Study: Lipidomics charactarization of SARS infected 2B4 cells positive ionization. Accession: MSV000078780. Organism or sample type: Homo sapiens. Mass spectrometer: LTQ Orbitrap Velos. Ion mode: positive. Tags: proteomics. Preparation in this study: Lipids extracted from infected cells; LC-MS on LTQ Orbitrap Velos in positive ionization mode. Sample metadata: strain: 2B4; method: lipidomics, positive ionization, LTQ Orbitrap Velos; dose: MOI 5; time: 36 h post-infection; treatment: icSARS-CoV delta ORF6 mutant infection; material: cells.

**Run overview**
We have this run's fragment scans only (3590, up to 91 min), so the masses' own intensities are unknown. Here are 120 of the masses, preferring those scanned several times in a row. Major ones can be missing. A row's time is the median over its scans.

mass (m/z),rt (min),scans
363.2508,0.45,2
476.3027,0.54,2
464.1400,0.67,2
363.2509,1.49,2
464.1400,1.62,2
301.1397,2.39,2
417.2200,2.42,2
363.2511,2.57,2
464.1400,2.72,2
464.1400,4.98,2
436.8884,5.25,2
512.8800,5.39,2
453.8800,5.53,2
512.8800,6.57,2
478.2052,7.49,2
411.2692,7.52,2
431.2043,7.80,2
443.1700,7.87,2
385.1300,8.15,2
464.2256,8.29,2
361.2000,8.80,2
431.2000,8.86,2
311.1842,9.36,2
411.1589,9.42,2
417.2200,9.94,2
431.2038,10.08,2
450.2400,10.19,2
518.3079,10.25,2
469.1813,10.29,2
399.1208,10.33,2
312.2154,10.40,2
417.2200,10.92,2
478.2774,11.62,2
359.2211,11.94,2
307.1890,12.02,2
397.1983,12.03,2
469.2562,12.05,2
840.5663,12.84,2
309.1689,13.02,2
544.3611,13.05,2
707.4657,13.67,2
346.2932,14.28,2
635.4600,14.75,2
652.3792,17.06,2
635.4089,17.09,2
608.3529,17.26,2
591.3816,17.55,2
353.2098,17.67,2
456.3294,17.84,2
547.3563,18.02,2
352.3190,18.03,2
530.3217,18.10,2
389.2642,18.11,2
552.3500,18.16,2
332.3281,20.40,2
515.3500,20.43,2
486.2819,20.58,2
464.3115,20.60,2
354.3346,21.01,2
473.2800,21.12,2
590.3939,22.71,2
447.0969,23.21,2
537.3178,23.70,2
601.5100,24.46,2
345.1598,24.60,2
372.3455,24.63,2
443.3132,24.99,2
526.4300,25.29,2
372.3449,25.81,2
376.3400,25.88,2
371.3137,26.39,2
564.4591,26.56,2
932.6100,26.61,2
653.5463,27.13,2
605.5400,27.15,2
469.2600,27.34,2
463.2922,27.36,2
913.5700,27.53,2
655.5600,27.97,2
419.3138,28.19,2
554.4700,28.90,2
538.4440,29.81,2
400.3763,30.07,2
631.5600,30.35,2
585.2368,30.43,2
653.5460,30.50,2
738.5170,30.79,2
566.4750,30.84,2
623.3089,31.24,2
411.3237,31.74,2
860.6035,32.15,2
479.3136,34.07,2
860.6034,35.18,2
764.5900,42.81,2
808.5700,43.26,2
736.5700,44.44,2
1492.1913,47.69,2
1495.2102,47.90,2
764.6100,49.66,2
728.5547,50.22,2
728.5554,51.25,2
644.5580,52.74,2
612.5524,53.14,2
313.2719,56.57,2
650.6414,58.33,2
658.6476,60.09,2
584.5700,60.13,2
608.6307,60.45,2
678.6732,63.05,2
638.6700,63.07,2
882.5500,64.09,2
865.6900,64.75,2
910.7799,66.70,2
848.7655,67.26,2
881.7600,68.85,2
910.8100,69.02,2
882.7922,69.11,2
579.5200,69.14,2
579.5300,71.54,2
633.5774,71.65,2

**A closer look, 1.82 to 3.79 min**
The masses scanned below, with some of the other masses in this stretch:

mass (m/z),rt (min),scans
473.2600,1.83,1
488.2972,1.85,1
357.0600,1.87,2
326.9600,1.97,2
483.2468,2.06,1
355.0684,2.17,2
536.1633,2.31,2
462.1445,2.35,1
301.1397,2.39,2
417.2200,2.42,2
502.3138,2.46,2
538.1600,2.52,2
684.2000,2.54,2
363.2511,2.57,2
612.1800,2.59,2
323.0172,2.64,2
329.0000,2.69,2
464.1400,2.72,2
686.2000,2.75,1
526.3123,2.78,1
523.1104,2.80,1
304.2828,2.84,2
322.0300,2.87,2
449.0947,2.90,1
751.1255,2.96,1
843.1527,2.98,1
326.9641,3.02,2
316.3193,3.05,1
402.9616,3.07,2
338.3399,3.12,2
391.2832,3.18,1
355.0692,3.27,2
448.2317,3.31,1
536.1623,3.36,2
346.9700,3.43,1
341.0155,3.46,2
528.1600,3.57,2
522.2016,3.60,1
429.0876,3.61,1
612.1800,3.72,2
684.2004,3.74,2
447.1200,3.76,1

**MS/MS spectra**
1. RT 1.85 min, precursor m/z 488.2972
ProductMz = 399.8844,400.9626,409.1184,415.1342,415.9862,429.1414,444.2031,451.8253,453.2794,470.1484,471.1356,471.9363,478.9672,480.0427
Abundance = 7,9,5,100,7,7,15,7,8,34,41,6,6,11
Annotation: Tentative composition C28H42NO6+. A better scan would help confirm this. Some main peaks are unassigned, so the spectrum may be mixed.

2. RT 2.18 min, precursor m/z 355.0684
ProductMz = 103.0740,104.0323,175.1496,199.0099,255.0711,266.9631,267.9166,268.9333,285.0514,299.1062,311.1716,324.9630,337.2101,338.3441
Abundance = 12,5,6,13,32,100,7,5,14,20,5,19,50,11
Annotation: Likely siloxane background ion. A better scan would help confirm this.

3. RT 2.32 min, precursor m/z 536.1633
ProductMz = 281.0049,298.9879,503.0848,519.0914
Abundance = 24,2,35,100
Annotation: Likely siloxane background ion. A better scan would help confirm this.

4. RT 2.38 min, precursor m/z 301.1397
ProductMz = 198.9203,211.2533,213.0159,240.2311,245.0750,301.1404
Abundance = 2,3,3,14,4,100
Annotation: Tentative composition C16H22NaO4+.

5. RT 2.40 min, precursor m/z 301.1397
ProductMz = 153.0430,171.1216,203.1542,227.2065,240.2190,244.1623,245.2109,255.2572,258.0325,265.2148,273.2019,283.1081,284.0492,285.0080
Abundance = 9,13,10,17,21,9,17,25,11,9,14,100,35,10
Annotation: Tentative composition C16H22NaO4+. A better scan would help confirm this. Some main peaks are unassigned, so the spectrum may be mixed.

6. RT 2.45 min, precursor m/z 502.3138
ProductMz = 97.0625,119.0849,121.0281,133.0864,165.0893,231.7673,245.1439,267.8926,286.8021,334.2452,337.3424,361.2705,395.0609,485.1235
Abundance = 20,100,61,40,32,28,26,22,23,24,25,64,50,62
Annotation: Tentative composition C29H44NO6+. A better scan would help confirm this.

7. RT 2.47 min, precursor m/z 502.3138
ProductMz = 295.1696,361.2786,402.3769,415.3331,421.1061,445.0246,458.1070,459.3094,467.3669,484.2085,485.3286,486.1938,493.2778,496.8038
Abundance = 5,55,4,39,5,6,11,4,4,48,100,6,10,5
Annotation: Tentative composition C29H44NO6+. A better scan would help confirm this. Some main peaks are unassigned, so the spectrum may be mixed.

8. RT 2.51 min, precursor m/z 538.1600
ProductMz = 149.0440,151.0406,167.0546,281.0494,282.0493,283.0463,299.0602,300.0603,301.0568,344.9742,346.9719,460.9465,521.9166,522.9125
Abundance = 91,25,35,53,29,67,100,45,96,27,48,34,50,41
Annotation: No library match. No formula scored well. Fragments with one fitting formula: 149.0440 C5H9O5+.

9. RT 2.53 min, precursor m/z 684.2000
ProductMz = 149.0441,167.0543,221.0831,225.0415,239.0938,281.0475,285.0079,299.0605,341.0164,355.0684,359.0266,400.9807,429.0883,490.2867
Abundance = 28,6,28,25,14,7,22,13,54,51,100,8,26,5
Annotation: Likely siloxane background ion.

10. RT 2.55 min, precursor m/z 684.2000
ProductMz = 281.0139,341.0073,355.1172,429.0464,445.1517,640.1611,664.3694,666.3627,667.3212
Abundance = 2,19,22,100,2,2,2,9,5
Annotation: Likely siloxane background ion. A better scan would help confirm this.

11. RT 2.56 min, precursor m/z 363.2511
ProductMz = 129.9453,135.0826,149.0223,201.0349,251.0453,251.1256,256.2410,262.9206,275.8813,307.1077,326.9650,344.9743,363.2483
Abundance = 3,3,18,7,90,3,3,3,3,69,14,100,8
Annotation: Tentative composition C22H35O4+. Some main peaks are unassigned, so the spectrum may be mixed.

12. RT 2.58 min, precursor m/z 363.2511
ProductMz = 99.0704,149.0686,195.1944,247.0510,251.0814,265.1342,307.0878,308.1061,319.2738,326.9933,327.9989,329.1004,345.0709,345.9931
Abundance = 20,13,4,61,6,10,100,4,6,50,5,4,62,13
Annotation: Tentative composition C22H35O4+. A better scan would help confirm this. Some main peaks are unassigned, so the spectrum may be mixed.

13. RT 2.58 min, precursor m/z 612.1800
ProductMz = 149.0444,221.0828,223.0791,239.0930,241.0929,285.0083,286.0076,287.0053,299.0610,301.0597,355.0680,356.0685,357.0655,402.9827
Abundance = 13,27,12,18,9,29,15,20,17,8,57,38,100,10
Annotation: Likely siloxane background ion. A better scan would help confirm this.

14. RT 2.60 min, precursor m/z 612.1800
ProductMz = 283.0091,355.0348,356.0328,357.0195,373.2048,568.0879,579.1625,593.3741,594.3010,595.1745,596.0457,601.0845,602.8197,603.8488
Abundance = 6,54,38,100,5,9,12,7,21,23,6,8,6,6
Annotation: Likely siloxane background ion. A better scan would help confirm this.

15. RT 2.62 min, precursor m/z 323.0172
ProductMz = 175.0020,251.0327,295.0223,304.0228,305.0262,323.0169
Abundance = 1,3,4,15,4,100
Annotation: Tentative composition C9H13N2O7P2+. A better scan would help confirm this.

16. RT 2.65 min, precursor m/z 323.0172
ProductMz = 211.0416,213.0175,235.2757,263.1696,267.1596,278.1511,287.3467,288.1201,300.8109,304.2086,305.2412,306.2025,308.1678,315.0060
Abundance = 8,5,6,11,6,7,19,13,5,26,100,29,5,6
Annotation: Tentative composition C9H13N2O7P2+. A better scan would help confirm this. Some main peaks are unassigned, so the spectrum may be mixed.

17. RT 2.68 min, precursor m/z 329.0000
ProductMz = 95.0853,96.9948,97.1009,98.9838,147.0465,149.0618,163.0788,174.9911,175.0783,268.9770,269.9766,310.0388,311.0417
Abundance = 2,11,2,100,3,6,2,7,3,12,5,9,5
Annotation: [M+K]+ of C10H14N2O4S2; a weak lead is sultiame, NS(=O)(=O)c1ccc(N2CCCCS2(=O)=O)cc1 or something close to it.
Candidates for C10H14N2O4S2 [M+K]+, with the chance of each:
sultiame, NS(=O)(=O)c1ccc(N2CCCCS2(=O)=O)cc1: 0.43
none of these: 0.57
Peaks:
149.0618 C6H13O2S+
98.9838 C2H4KO2+
96.9948 CH5O3S+

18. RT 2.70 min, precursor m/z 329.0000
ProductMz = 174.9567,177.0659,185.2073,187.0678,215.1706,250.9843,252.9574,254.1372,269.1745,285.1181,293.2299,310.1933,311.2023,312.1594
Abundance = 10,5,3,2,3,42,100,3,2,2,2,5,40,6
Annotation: Likely inorganic or metal-containing ion. A better scan would help confirm this.

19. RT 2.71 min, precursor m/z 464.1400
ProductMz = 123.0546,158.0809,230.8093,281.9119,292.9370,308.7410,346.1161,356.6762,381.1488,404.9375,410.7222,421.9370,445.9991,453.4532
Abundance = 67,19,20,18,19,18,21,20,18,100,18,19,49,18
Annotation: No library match. No formula scored well. Fragments with one fitting formula: 158.0809 C7H12NO3+, 123.0546 C6H7N2O+.

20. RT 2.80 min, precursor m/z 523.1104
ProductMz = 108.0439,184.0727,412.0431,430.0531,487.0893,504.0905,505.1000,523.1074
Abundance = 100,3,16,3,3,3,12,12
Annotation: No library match. Ranked ion formulas (unconfirmed): C29H19N2O8+ 0.63; C21H23N4O10S+ 0.34. Top candidate: [M+H]+ of C29H18N2O8. Assuming C29H19N2O8+: fragment formulas: 505.1000 C29H17N2O7+, 108.0439 C6H6NO+. Mass differences fit H2O to 505.1000.

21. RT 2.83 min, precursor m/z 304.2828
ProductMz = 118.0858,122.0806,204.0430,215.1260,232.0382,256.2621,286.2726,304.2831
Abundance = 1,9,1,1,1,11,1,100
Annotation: [M+H]+ of C17H37NO3; a weak lead is N,N-bis(2-hydroxyethyl)tridecan-1-amine oxide, CCCCCCCCCCCCC[N+]([O-])(CCO)CCO or something close to it. Class: Organonitrogen compounds.
Candidates for C17H37NO3 [M+H]+, with the chance of each:
N,N-bis(2-hydroxyethyl)tridecan-1-amine oxide, CCCCCCCCCCCCC[N+]([O-])(CCO)CCO: 0.39
none of these: 0.61
Peaks:
304.2831 precursor
286.2726 C17H36NO2+
256.2621 C16H34NO+
122.0806 C4H12NO3+
118.0858 C5H12NO2+

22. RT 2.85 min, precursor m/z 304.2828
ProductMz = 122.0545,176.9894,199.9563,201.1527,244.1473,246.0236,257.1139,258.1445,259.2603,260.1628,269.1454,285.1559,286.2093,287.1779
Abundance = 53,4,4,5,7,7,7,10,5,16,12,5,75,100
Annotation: The ion is C17H38NO3+. A better scan would help confirm this. Some main peaks are unassigned, so the spectrum may be mixed.

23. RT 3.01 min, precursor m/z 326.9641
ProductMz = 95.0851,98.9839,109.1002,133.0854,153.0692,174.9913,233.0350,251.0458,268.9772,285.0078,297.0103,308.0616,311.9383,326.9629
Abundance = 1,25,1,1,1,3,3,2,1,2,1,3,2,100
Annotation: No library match. No formula scored well. Fragments with one fitting formula: 95.0851 C7H11+.

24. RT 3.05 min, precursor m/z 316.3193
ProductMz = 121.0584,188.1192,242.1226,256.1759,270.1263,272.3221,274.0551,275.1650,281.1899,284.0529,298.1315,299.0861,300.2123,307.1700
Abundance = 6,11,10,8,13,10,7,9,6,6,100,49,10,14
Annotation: Tentative composition C19H42NO2+. Some main peaks are unassigned, so the spectrum may be mixed.

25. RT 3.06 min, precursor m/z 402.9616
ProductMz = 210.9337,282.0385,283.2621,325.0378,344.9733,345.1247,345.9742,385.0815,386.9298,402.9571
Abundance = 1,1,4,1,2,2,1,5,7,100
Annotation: Likely inorganic or metal-containing ion. A better scan would help confirm this.

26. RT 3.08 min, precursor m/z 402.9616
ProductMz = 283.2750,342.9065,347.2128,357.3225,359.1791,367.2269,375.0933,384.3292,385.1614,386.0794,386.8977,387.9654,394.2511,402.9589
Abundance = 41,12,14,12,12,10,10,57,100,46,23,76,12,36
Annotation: Likely inorganic or metal-containing ion. A better scan would help confirm this.

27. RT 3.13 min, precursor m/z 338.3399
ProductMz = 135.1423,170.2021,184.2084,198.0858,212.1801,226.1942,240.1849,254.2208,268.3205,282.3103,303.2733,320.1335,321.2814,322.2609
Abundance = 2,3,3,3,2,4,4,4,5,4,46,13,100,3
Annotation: The ion is C22H44NO+. A better scan would help confirm this. Some main peaks are unassigned, so the spectrum may be mixed.

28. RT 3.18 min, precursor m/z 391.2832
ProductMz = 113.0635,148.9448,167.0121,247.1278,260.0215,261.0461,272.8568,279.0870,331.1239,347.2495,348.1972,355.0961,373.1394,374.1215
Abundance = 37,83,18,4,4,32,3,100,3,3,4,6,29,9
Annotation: Tentative composition C24H39O4+. A better scan would help confirm this. Some main peaks are unassigned, so the spectrum may be mixed.

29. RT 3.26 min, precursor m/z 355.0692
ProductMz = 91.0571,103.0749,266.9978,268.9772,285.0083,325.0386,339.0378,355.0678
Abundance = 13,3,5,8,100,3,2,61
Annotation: Likely siloxane background ion.

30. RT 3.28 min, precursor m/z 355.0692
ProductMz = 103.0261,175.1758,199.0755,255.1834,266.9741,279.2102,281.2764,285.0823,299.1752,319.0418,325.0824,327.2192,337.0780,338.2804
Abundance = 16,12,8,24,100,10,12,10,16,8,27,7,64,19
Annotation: Likely siloxane background ion. A better scan would help confirm this.

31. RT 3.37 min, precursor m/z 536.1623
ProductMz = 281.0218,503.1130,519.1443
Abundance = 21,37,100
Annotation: Likely siloxane background ion. A better scan would help confirm this.

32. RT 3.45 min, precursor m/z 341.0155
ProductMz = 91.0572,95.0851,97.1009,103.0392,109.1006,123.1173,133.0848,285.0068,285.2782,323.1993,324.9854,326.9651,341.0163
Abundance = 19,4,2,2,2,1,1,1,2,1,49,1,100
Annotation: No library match. Ranked ion formulas (unconfirmed): C14H14ClN2O2S2+ 0.20. Fragments with one fitting formula: 95.0851 C7H11+.

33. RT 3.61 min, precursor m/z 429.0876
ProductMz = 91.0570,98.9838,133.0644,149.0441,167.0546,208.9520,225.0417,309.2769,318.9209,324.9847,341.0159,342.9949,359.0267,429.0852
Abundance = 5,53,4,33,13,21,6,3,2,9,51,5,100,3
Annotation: Likely siloxane background ion.

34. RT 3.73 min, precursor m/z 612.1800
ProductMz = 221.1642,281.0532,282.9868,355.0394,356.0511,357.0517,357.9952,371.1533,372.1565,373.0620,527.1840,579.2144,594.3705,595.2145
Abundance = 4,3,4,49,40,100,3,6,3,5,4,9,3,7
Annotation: Likely siloxane background ion. A better scan would help confirm this.

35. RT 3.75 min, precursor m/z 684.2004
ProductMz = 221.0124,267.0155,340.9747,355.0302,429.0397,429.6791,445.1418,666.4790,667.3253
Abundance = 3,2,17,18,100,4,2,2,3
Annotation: Likely siloxane background ion. A better scan would help confirm this.

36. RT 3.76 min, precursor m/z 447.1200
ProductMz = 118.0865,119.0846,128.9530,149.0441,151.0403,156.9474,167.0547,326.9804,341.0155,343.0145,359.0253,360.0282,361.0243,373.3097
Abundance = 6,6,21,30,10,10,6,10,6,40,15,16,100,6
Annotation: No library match. No formula scored well. Fragments with one fitting formula: 149.0441 C5H9O5+, 119.0846 C9H11+.

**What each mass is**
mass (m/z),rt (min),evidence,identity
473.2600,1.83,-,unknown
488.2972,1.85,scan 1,tentatively C28H42NO6+ (the spectrum may be mixed)
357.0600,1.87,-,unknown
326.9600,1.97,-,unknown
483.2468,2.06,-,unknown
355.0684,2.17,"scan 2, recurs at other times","probably a siloxane background ion (perhaps background, or a peak's tail)"
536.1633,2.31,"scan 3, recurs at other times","probably a siloxane background ion (perhaps background, or a peak's tail)"
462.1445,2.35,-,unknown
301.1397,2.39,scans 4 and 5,tentatively C16H22NaO4+
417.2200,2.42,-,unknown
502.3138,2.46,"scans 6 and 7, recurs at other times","tentatively C29H44NO6+ (perhaps background, or a peak's tail)"
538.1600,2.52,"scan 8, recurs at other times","unknown (perhaps background, or a peak's tail)"
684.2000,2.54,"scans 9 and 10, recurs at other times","probably a siloxane background ion (perhaps background, or a peak's tail)"
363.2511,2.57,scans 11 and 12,tentatively C22H35O4+ (the spectrum may be mixed)
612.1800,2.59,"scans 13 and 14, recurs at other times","probably a siloxane background ion (perhaps background, or a peak's tail)"
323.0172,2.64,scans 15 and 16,tentatively C9H13N2O7P2+
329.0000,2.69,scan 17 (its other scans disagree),"tentatively sultiame or an isomer, C10H14N2O4S2 [M+K]+"
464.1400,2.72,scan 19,unknown
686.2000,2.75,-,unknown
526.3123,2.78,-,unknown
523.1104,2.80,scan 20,unknown
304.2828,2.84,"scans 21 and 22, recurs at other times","tentatively N,N-bis(2-hydroxyethyl)tridecan-1-amine oxide or an isomer, C17H37NO3 [M+H]+, usually a lab contaminant (perhaps background, or a peak's tail)"
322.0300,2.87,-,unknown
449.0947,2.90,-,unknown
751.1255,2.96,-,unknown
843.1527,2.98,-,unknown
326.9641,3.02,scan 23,unknown
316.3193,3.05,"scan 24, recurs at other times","tentatively C19H42NO2+ (the spectrum may be mixed) (perhaps background, or a peak's tail)"
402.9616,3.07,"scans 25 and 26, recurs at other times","probably an inorganic or metal-containing ion (perhaps background, or a peak's tail)"
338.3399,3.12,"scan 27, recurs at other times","probably C22H44NO+ (the spectrum may be mixed) (perhaps background, or a peak's tail)"
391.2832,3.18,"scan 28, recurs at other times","tentatively C24H39O4+ (the spectrum may be mixed) (perhaps background, or a peak's tail)"
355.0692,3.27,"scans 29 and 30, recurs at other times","probably a siloxane background ion (perhaps background, or a peak's tail)"
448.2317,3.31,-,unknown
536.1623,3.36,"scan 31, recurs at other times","probably a siloxane background ion (perhaps background, or a peak's tail)"
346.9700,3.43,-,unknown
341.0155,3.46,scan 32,unknown
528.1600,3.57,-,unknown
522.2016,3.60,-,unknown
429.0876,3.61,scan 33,probably a siloxane background ion
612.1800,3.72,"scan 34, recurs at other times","probably a siloxane background ion (perhaps background, or a peak's tail)"
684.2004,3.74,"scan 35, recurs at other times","probably a siloxane background ion (perhaps background, or a peak's tail)"
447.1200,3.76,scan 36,unknown